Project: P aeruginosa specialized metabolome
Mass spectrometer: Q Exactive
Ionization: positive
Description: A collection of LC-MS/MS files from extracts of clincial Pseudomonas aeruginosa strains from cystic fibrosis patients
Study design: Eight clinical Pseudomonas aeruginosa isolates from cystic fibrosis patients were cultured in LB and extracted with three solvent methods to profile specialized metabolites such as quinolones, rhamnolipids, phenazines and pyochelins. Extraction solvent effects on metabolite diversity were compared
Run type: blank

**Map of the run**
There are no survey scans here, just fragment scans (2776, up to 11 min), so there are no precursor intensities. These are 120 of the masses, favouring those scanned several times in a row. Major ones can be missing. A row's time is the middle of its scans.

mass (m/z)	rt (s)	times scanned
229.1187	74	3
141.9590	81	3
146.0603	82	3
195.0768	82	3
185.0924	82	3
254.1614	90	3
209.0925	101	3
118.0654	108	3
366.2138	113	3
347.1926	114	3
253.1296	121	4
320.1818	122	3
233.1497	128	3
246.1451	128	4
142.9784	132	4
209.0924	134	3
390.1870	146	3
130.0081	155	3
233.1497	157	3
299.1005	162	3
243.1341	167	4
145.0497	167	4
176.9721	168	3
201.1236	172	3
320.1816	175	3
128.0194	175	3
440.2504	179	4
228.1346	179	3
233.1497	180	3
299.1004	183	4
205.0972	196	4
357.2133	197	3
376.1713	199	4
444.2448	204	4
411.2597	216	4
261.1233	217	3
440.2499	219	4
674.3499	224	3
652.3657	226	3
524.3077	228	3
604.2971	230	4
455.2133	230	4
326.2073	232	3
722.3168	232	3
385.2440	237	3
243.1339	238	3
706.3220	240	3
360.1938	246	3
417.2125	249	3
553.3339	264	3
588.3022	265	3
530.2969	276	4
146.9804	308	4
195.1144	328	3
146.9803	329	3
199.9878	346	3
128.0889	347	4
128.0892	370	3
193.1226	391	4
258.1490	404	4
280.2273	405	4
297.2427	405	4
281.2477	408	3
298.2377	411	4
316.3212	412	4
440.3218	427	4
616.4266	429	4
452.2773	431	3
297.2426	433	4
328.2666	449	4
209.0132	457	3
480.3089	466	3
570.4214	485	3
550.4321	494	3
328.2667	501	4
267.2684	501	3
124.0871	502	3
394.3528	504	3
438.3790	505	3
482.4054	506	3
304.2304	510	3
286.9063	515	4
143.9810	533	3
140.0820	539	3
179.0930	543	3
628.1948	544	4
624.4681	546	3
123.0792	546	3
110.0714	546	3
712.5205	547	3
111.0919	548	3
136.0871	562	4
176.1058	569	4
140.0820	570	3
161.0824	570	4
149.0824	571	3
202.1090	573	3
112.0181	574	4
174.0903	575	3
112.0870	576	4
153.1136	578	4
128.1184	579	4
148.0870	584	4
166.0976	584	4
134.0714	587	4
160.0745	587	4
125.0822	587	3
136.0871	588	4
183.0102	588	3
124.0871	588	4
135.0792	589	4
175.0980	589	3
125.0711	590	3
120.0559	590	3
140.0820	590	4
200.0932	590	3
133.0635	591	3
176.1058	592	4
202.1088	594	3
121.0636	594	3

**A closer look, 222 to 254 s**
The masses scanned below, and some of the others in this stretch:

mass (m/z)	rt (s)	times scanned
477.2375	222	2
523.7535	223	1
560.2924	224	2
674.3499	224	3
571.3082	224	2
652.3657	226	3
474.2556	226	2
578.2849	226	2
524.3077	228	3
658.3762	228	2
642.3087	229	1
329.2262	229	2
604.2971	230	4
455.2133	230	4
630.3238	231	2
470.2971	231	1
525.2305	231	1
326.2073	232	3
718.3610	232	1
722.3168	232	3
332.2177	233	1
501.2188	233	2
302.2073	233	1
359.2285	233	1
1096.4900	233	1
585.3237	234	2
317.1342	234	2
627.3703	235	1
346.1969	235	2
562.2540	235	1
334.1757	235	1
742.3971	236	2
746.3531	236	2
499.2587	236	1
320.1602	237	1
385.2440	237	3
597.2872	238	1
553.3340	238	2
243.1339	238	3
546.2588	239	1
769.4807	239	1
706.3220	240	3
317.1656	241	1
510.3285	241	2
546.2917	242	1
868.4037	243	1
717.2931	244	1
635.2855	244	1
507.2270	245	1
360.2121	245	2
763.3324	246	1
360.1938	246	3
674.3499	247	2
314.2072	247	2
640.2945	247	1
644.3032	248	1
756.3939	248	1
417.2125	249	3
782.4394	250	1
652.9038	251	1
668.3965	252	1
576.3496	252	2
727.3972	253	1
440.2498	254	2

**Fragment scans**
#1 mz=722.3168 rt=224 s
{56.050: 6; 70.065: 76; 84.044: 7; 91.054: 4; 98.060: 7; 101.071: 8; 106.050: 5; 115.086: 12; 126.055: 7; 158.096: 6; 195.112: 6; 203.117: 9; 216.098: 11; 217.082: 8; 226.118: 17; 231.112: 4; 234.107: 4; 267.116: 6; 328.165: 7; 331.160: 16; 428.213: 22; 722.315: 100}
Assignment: Ion C32H48N7O10S+, likely [M+H]+ of C32H47N7O10S; structure open. Estimated probability 0.88. Likely class: Polypeptides.
Structure candidates for C32H47N7O10S [M+H]+, most likely first: CS(=O)CCC(N)C(=O)NC(Cc1ccccc1)C(=O)N1CCCC1C(=O)N1CCCC1C(=O)NC(CCC(N)=O)C(=O)NC(CO)C(=O)O (in silico) 19%; other 81%
Annotated peaks: 56.050 C3H6N+; 70.065 C4H8N+; 84.044 C4H6NO+; 91.054 C7H7+; 98.060 C5H8NO+; 101.071 C4H9N2O+; 106.050 C3H8NO3+; 115.086 C5H11N2O+; 126.055 C6H8NO2+; 158.096 C11H12N+; 195.112 C10H15N2O2+; 203.117 C12H15N2O+; 216.098 C8H14N3O4+; 217.082 C8H13N2O5+; 226.118 C10H16N3O3+; 231.112 C13H15N2O2+; 722.315 C32H48N7O10S+ precursor

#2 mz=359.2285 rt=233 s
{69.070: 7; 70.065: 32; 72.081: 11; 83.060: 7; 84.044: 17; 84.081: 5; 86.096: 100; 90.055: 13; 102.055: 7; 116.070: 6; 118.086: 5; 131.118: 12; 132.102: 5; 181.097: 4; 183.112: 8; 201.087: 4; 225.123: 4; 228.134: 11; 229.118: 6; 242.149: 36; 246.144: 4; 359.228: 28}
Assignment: Tentatively Ile-Gln-Val, CCC(C)C(N)C(=O)NC(CCC(N)=O)C(=O)NC(C(=O)O)C(C)C or a related isomer (C16H30N4O5, [M+H]+). Estimated probability 0.52.
Structure candidates for C16H30N4O5 [M+H]+, most likely first: Ile-Gln-Val, CCC(C)C(N)C(=O)NC(CCC(N)=O)C(=O)NC(C(=O)O)C(C)C 38%; Leu-Gln-Val, CC(C)CC(N)C(=O)NC(CCC(N)=O)C(=O)NC(C(=O)O)C(C)C 11%; other 51%
Annotated peaks: 69.070 C5H9+; 70.065 C4H8N+; 72.081 C4H10N+; 83.060 C4H7N2+; 84.044 C4H6NO+; 84.081 C5H10N+; 86.096 C5H12N+; 90.055 C3H8NO2+; 102.055 C4H8NO2+; 116.070 C5H10NO2+; 118.086 C5H12NO2+; 131.118 C6H15N2O+; 132.102 C6H14NO2+; 181.097 C9H13N2O2+ loss of C7H18N2O3; 183.112 C9H15N2O2+ loss of C7H16N2O3; 201.087 C8H13N2O4+ loss of C8H18N2O; 225.123 C11H17N2O3+ loss of C5H14N2O2; 228.134 C10H18N3O3+ loss of C6H13NO2; 229.118 C10H17N2O4+ loss of C6H14N2O; 242.149 C11H20N3O3+ loss of C5H11NO2; 359.228 C16H31N4O5+ precursor

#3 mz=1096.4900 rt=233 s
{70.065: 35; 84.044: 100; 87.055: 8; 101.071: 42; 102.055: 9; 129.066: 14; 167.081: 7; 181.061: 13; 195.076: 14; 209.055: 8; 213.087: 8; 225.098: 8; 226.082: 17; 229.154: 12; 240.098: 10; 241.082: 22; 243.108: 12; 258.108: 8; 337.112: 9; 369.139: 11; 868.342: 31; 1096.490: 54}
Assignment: By mass alone: 167.081 C8H11N2O2+, 129.066 C5H9N2O2+, 102.055 C4H8NO2+, 101.071 C4H9N2O+, 87.055 C3H7N2O+, 84.044 C4H6NO+, 70.065 C4H8N+. Formula: undetermined. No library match.

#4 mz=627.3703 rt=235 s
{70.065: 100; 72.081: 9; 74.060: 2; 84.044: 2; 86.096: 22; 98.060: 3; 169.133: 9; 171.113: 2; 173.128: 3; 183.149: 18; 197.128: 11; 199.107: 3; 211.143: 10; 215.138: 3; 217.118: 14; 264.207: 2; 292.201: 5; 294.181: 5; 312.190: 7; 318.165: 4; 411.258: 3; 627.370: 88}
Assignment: Tentatively CCC(C)C(NC(=O)C1CCCN1C(=O)C(N)C(C)C)C(=O)NC(C(=O)N1CCCC1C(=O)NC(C(=O)O)C(C)O)C(C)O or a related isomer (C29H50N6O9, [M+H]+). Estimated probability 0.52.
Structure candidates for C29H50N6O9 [M+H]+, most likely first: CCC(C)C(NC(=O)C1CCCN1C(=O)C(N)C(C)C)C(=O)NC(C(=O)N1CCCC1C(=O)NC(C(=O)O)C(C)O)C(C)O 20%; CCC(C)C(N)C(=O)N1CCCC1C(=O)NC(C(=O)NC(C(=O)N1CCCC1C(=O)NC(C(=O)O)C(C)O)C(C)O)C(C)C (in silico) 4%; other 76%
Annotated peaks: 70.065 C4H8N+; 72.081 C4H10N+; 86.096 C5H12N+; 169.133 C9H17N2O+; 183.149 C10H19N2O+; 197.128 C10H17N2O2+; 211.143 C11H19N2O2+; 217.118 C9H17N2O4+; 292.201 C16H26N3O2+; 294.181 C15H24N3O3+; 627.370 C29H51N6O9+ precursor

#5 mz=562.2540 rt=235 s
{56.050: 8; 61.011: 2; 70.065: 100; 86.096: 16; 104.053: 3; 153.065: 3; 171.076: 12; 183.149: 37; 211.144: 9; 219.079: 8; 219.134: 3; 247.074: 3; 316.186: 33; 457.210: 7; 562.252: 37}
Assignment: Ion C23H40N5O9S+, likely [M+H]+ of C23H39N5O9S; structure open. Estimated probability 0.81.
Structure candidates for C23H39N5O9S [M+H]+, most likely first: CSCCC(NC(=O)C(N)CC(=O)O)C(=O)N1CCCC1C(=O)NC(CC(C)C)C(=O)NC(CO)C(=O)O (in silico) 11%; other 89%
Annotated peaks: 56.050 C3H6N+; 70.065 C4H8N+; 86.096 C5H12N+; 171.076 C7H11N2O3+; 183.149 C10H19N2O+; 211.144 C11H19N2O2+; 316.186 C14H26N3O5+; 457.210 C20H33N4O6S+ loss of C3H7NO3; 562.252 C23H40N5O9S+ precursor

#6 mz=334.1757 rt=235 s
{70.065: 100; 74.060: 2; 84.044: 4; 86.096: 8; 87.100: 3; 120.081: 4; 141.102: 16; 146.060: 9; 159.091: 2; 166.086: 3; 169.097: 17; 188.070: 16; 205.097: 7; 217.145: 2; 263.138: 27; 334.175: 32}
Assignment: Likely Ala-Pro-Phe, CC(N)C(=O)N1CCCC1C(=O)NC(Cc1ccccc1)C(=O)O or a close isomer (C17H23N3O4, [M+H]+). Estimated probability 0.75.
Annotated peaks: 70.065 C4H8N+; 84.044 C4H6NO+; 86.096 C5H12N+; 120.081 C8H10N+; 141.102 C7H13N2O+ loss of C10H11NO3; 146.060 C9H8NO+ loss of C8H16N2O3; 169.097 C8H13N2O2+ loss of C9H11NO2; 188.070 C11H10NO2+ loss of C6H14N2O2; 205.097 C11H13N2O2+ loss of C6H11NO2; 263.138 C14H19N2O3+ loss of C3H5NO; 334.175 C17H24N3O4+ precursor

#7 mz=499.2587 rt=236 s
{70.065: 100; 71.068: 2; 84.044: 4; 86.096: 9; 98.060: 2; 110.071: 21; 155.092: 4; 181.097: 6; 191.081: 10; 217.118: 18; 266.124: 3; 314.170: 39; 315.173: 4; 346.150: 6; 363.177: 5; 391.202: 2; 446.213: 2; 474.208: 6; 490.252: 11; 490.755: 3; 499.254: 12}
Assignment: By mass alone: 110.071 C5H8N3+, 86.096 C5H12N+, 70.065 C4H8N+. Formula: undetermined. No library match.

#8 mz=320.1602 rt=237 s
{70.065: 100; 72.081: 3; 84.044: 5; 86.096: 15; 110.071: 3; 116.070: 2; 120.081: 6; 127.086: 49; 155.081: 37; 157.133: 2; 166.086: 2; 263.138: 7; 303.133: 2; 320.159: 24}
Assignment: Tentatively Gly-Phe-Pro, NCC(=O)NC(Cc1ccccc1)C(=O)N1CCCC1C(=O)O or a related isomer (C16H21N3O4, [M+H]+). Estimated probability 0.51.
Structure candidates for C16H21N3O4 [M+H]+, most likely first: Gly-Phe-Pro, NCC(=O)NC(Cc1ccccc1)C(=O)N1CCCC1C(=O)O 34%; Gly-Pro-Phe, NCC(=O)N1CCCC1C(=O)NC(Cc1ccccc1)C(=O)O 15%; other 51%
Annotated peaks: 70.065 C4H8N+; 84.044 C4H6NO+; 86.096 C5H12N+; 120.081 C8H10N+; 127.086 C6H11N2O+ loss of C10H11NO3; 155.081 C7H11N2O2+ loss of C9H11NO2; 263.138 C14H19N2O3+ loss of C2H3NO; 320.159 C16H22N3O4+ precursor

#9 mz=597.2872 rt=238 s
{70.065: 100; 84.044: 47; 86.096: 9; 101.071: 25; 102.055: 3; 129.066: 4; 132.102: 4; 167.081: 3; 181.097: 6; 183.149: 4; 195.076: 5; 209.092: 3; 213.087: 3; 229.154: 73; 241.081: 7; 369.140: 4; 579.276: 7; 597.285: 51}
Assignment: Ion C26H41N6O10+, likely [M+H]+ of C26H40N6O10; structure open. Estimated probability 0.82.
Annotated peaks: 70.065 C4H8N+; 84.044 C4H6NO+; 86.096 C5H12N+; 101.071 C4H9N2O+; 181.097 C9H13N2O2+; 183.149 C10H19N2O+; 195.076 C9H11N2O3+; 229.154 C11H21N2O3+; 241.081 C10H13N2O5+; 579.276 C26H39N6O9+ loss of H2O; 597.285 C26H41N6O10+ precursor

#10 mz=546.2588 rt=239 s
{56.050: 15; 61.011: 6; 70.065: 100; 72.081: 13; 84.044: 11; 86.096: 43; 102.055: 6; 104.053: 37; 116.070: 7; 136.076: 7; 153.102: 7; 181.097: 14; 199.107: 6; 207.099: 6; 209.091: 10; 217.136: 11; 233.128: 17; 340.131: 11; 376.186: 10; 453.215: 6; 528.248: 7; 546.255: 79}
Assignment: By mass alone: 153.102 C8H13N2O+, 136.076 C8H10NO+, 116.070 C5H10NO2+, 102.055 C4H8NO2+, 86.096 C5H12N+, 84.044 C4H6NO+, 72.081 C4H10N+, 70.065 C4H8N+, 56.050 C3H6N+. Formula: undetermined. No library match.

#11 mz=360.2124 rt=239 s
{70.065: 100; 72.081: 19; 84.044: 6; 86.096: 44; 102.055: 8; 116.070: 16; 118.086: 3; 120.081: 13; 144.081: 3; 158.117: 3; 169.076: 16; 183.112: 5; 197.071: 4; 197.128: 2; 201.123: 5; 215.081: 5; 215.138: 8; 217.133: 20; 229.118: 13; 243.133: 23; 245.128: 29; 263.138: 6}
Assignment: Ion C16H30N3O6+, likely [M+H]+ of C16H29N3O6; structure open. Estimated probability 0.83.
Annotated peaks: 70.065 C4H8N+; 72.081 C4H10N+; 84.044 C4H6NO+; 86.096 C5H12N+; 102.055 C4H8NO2+; 116.070 C5H10NO2+; 120.081 C8H10N+; 169.076 C11H9N2+; 183.112 C9H15N2O2+ loss of C7H15NO4; 201.123 C9H17N2O3+ loss of C7H13NO3; 215.138 C10H19N2O3+ loss of C6H11NO3; 217.133 C13H17N2O+; 229.118 C10H17N2O4+ loss of C6H13NO2; 243.133 C11H19N2O4+ loss of C5H11NO2; 245.128 C14H17N2O2+; 263.138 C14H19N2O3+

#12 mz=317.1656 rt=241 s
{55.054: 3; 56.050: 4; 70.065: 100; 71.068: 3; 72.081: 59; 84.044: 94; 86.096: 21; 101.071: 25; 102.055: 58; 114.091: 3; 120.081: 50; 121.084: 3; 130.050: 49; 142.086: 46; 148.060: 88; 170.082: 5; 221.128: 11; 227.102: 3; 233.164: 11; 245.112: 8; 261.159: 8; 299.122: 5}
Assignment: By mass alone: 142.086 C7H12NO2+, 130.050 C5H8NO3+, 120.081 C8H10N+, 102.055 C4H8NO2+, 101.071 C4H9N2O+, 86.096 C5H12N+, 84.044 C4H6NO+, 72.081 C4H10N+, 70.065 C4H8N+. Formula: undetermined. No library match.

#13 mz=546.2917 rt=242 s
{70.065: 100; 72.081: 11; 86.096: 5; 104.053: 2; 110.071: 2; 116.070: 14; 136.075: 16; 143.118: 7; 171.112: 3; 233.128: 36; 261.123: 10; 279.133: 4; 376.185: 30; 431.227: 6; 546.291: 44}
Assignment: Tentatively CC(N)C(=O)NC(C(=O)N1CCCC1C(=O)NC(Cc1ccc(O)cc1)C(=O)N1CCCC1C(=O)O)C(C)C or a related isomer (C27H39N5O7, [M+H]+). Estimated probability 0.57. Likely class: Polypeptides.
Annotated peaks: 70.065 C4H8N+; 72.081 C4H10N+; 86.096 C5H12N+; 116.070 C5H10NO2+; 136.075 C8H10NO+; 143.118 C7H15N2O+; 233.128 C13H17N2O2+; 261.123 C14H17N2O3+; 376.185 C19H26N3O5+ loss of C8H14N2O2; 431.227 C22H31N4O5+ loss of C5H9NO2; 546.291 C27H40N5O7+ precursor

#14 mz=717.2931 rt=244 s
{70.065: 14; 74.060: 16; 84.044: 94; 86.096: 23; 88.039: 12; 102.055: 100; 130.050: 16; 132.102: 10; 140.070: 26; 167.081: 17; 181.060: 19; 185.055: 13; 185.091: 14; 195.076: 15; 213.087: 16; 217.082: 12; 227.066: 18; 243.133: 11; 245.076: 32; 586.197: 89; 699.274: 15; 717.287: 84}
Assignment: By mass alone: 167.081 C8H11N2O2+, 140.070 C7H10NO2+, 132.102 C6H14NO2+, 130.050 C5H8NO3+, 102.055 C4H8NO2+, 88.039 C3H6NO2+, 86.096 C5H12N+, 84.044 C4H6NO+, 74.060 C3H8NO+, 70.065 C4H8N+. Formula: undetermined. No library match.

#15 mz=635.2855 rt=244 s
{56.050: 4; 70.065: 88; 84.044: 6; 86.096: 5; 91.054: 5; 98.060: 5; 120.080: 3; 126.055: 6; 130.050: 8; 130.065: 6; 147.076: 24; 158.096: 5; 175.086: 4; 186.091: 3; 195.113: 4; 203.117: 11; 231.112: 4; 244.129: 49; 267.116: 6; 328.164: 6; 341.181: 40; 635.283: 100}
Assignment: Tentative composition C29H43N6O8S+. Estimated probability 0.87.
Annotated peaks: 56.050 C3H6N+; 70.065 C4H8N+; 84.044 C4H6NO+; 86.096 C5H12N+; 91.054 C7H7+; 98.060 C5H8NO+; 126.055 C6H8NO2+; 130.050 C5H8NO3+; 130.065 C9H8N+; 147.076 C5H11N2O3+; 158.096 C11H12N+; 175.086 C10H11N2O+; 195.113 C10H15N2O2+; 203.117 C12H15N2O+; 231.112 C13H15N2O2+; 244.129 C10H18N3O4+; 341.181 C15H25N4O5+; 635.283 C29H43N6O8S+ precursor

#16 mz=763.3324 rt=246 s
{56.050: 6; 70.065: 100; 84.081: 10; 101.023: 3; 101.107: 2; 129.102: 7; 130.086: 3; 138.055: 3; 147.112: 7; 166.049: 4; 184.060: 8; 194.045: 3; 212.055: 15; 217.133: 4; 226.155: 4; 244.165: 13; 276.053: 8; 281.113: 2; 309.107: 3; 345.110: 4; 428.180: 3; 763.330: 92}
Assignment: Ion C35H51N6O11S+, likely [M+H]+ of C35H50N6O11S; structure open. Estimated probability 0.86.
Annotated peaks: 56.050 C3H6N+; 70.065 C4H8N+; 84.081 C5H10N+; 129.102 C6H13N2O+; 147.112 C6H15N2O2+; 184.060 C8H10NO4+; 212.055 C9H10NO5+; 217.133 C13H17N2O+; 244.165 C11H22N3O3+; 763.330 C35H51N6O11S+ precursor

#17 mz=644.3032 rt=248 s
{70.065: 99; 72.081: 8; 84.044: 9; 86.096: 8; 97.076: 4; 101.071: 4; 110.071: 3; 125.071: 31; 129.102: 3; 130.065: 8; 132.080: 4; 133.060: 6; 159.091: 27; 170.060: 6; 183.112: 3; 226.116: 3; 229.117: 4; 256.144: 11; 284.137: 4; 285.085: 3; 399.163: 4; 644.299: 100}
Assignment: By mass alone: 159.091 C10H11N2+, 130.065 C9H8N+, 125.071 C6H9N2O+, 86.096 C5H12N+, 84.044 C4H6NO+, 72.081 C4H10N+, 70.065 C4H8N+. Formula candidates: C29H46N3O13+ 0.19. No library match.

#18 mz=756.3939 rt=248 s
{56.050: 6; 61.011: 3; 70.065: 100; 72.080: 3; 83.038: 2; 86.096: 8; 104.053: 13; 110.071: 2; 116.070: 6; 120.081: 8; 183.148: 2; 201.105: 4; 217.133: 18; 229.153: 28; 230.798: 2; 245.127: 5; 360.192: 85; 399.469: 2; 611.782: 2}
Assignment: By mass alone: 120.081 C8H10N+, 116.070 C5H10NO2+, 86.096 C5H12N+, 70.065 C4H8N+, 56.050 C3H6N+. Formula: undetermined. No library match.

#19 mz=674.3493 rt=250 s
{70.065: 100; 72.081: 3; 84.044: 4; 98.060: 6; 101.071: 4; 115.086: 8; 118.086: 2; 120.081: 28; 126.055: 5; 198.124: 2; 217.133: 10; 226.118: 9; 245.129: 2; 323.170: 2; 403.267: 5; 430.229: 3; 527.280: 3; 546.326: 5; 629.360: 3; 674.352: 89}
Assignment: Tentatively CC(C)C(NC(=O)C(CO)NC(=O)C(CCC(N)=O)NC(=O)C1CCCN1C(=O)C1CCCN1C(=O)C(N)Cc1ccccc1)C(=O)O or a related isomer (C32H47N7O9, [M+H]+). Estimated probability 0.69.
Annotated peaks: 70.065 C4H8N+; 98.060 C5H8NO+; 101.071 C4H9N2O+; 115.086 C5H11N2O+; 120.081 C8H10N+; 126.055 C6H8NO2+; 217.133 C13H17N2O+; 226.118 C10H16N3O3+; 403.267 C17H35N6O5+; 674.352 C32H48N7O9+ precursor

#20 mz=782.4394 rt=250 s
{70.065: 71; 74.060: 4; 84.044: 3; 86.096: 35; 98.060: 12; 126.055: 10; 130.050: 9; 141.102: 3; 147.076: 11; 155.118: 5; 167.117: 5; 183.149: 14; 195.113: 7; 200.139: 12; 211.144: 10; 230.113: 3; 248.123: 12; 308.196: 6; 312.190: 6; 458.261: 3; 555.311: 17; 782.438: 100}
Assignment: Tentatively CCC(C)C(NC(=O)C(N)CC(N)=O)C(=O)N1CCCC1C(=O)N1CCCC1C(=O)NC(CC(C)C)C(=O)NC(C(=O)NC(CCC(N)=O)C(=O)O)C(C)O or a related isomer (C35H59N9O11, [M+H]+). Estimated probability 0.51.
Structure candidates for C35H59N9O11 [M+H]+, most likely first: CCC(C)C(NC(=O)C(N)CC(N)=O)C(=O)N1CCCC1C(=O)N1CCCC1C(=O)NC(CC(C)C)C(=O)NC(C(=O)NC(CCC(N)=O)C(=O)O)C(C)O 10%; other 90%
Annotated peaks: 70.065 C4H8N+; 74.060 C3H8NO+; 84.044 C4H6NO+; 86.096 C5H12N+; 98.060 C5H8NO+; 126.055 C6H8NO2+; 130.050 C5H8NO3+; 141.102 C7H13N2O+; 147.076 C5H11N2O3+; 155.118 C8H15N2O+; 167.117 C9H15N2O+; 183.149 C10H19N2O+; 195.113 C10H15N2O2+; 200.139 C9H18N3O2+; 211.144 C11H19N2O2+; 248.123 C9H18N3O5+; 308.196 C16H26N3O3+; 312.190 C11H22N9O2+; 782.438 C35H60N9O11+ precursor

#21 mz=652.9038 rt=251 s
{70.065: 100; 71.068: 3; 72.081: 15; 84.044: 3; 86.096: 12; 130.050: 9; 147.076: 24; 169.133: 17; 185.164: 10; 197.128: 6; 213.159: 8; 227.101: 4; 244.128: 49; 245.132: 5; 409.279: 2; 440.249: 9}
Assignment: By mass alone: 169.133 C9H17N2O+, 147.076 C5H11N2O3+, 130.050 C5H8NO3+, 86.096 C5H12N+, 72.081 C4H10N+, 70.065 C4H8N+. Formula: undetermined. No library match.

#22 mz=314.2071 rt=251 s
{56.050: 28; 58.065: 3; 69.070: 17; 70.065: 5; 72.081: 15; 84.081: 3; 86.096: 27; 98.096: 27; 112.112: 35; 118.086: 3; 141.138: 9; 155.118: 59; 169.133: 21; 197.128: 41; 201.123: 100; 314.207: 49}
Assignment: Ion C15H28N3O4+, likely [M+H]+ of C15H27N3O4; structure open. Estimated probability 0.79.
Annotated peaks: 56.050 C3H6N+; 69.070 C5H9+; 70.065 C4H8N+; 72.081 C4H10N+; 86.096 C5H12N+; 98.096 C6H12N+; 112.112 C7H14N+; 141.138 C8H17N2+ loss of C7H11NO4; 155.118 C8H15N2O+ loss of C7H13NO3; 169.133 C9H17N2O+ loss of C6H11NO3; 197.128 C10H17N2O2+ loss of C5H11NO2; 201.123 C9H17N2O3+ loss of C6H11NO; 314.207 C15H28N3O4+ precursor

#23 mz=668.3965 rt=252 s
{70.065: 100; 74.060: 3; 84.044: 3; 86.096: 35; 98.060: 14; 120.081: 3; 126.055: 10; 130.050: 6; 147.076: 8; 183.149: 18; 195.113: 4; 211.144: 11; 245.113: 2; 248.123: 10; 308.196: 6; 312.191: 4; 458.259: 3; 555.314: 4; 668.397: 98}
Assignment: Tentatively CCC(C)C(N)C(=O)N1CCCC1C(=O)N1CCCC1C(=O)NC(CC(C)C)C(=O)NC(C(=O)NC(CCC(N)=O)C(=O)O)C(C)O or a related isomer (C31H53N7O9, [M+H]+). Estimated probability 0.52.
Structure candidates for C31H53N7O9 [M+H]+, most likely first: CCC(C)C(N)C(=O)N1CCCC1C(=O)N1CCCC1C(=O)NC(CC(C)C)C(=O)NC(C(=O)NC(CCC(N)=O)C(=O)O)C(C)O 20%; other 80%
Annotated peaks: 70.065 C4H8N+; 86.096 C5H12N+; 98.060 C5H8NO+; 126.055 C6H8NO2+; 130.050 C5H8NO3+; 147.076 C5H11N2O3+; 183.149 C10H19N2O+; 195.113 C10H15N2O2+; 211.144 C11H19N2O2+; 308.196 C16H26N3O3+; 668.397 C31H54N7O9+ precursor

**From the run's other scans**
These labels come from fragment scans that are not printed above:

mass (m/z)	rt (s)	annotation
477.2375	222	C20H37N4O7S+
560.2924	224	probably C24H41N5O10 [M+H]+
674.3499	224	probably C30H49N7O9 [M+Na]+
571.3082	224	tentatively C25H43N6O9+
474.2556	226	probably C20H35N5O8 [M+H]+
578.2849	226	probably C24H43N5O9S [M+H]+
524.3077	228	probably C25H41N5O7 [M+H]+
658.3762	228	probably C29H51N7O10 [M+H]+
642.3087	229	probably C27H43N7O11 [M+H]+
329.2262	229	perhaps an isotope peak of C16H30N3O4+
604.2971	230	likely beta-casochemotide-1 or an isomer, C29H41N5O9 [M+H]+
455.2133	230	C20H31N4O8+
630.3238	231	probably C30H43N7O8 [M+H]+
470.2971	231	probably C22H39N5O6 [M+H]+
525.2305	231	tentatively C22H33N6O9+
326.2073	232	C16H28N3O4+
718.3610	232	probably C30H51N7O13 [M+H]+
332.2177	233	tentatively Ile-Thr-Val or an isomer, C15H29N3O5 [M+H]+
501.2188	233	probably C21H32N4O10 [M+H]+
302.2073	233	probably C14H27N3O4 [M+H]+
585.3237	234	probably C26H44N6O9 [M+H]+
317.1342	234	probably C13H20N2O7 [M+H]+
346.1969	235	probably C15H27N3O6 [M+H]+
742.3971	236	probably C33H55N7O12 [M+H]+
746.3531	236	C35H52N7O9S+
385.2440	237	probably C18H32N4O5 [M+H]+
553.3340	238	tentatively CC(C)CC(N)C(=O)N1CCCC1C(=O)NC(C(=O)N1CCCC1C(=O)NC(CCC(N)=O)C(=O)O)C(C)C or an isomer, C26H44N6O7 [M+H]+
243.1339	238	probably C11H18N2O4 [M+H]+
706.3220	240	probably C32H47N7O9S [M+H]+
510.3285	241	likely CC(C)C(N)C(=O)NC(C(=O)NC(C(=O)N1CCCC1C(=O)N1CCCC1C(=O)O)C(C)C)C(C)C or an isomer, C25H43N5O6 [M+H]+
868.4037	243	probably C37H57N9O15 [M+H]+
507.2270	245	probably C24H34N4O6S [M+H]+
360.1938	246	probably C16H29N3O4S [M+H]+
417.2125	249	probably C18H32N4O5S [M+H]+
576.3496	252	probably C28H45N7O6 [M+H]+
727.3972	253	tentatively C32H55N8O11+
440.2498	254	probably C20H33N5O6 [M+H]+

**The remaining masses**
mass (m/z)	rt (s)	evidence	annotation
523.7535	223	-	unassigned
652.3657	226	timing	probably [M+H]+ of the molecule that gives 674.3499 (C30H49N7O9)
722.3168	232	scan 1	probably C32H47N7O10S [M+H]+
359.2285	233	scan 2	tentatively Ile-Gln-Val or an isomer, C16H30N4O5 [M+H]+
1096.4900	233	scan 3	unassigned
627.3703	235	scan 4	tentatively CCC(C)C(NC(=O)C1CCCN1C(=O)C(N)C(C)C)C(=O)NC(C(=O)N1CCCC1C(=O)NC(C(=O)O)C(C)O)C(C)O or an isomer, C29H50N6O9 [M+H]+
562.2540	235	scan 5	probably C23H39N5O9S [M+H]+
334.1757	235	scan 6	likely Ala-Pro-Phe or an isomer, C17H23N3O4 [M+H]+
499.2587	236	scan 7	unassigned
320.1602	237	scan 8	tentatively Gly-Phe-Pro or an isomer, C16H21N3O4 [M+H]+
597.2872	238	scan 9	probably C26H40N6O10 [M+H]+
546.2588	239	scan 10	unassigned
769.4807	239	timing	probably [2M+H]+ of the molecule that gives 385.2440 (C18H32N4O5)
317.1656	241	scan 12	unassigned
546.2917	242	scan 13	tentatively CC(N)C(=O)NC(C(=O)N1CCCC1C(=O)NC(Cc1ccc(O)cc1)C(=O)N1CCCC1C(=O)O)C(C)C or an isomer, C27H39N5O7 [M+H]+
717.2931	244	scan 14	unassigned
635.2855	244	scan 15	tentatively C29H43N6O8S+
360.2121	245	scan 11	probably C16H29N3O6 [M+H]+
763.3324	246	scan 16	probably C35H50N6O11S [M+H]+
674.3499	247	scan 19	tentatively CC(C)C(NC(=O)C(CO)NC(=O)C(CCC(N)=O)NC(=O)C1CCCN1C(=O)C1CCCN1C(=O)C(N)Cc1ccccc1)C(=O)O or an isomer, C32H47N7O9 [M+H]+
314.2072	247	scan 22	probably C15H27N3O4 [M+H]+
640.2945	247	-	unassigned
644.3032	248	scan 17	unassigned
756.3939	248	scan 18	unassigned
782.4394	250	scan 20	tentatively CCC(C)C(NC(=O)C(N)CC(N)=O)C(=O)N1CCCC1C(=O)N1CCCC1C(=O)NC(CC(C)C)C(=O)NC(C(=O)NC(CCC(N)=O)C(=O)O)C(C)O or an isomer, C35H59N9O11 [M+H]+
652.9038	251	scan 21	unassigned
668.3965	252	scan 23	tentatively CCC(C)C(N)C(=O)N1CCCC1C(=O)N1CCCC1C(=O)NC(CC(C)C)C(=O)NC(C(=O)NC(CCC(N)=O)C(=O)O)C(C)O or an isomer, C31H53N7O9 [M+H]+

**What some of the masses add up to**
- At 224 s, 2 masses probably come from one molecule, C30H49N7O9: 674.3499 [M+Na]+ and 652.3657 [M+H]+.
- At 237 s, 2 masses probably come from one molecule, C18H32N4O5: 385.2440 [M+H]+ and 769.4807 [2M+H]+.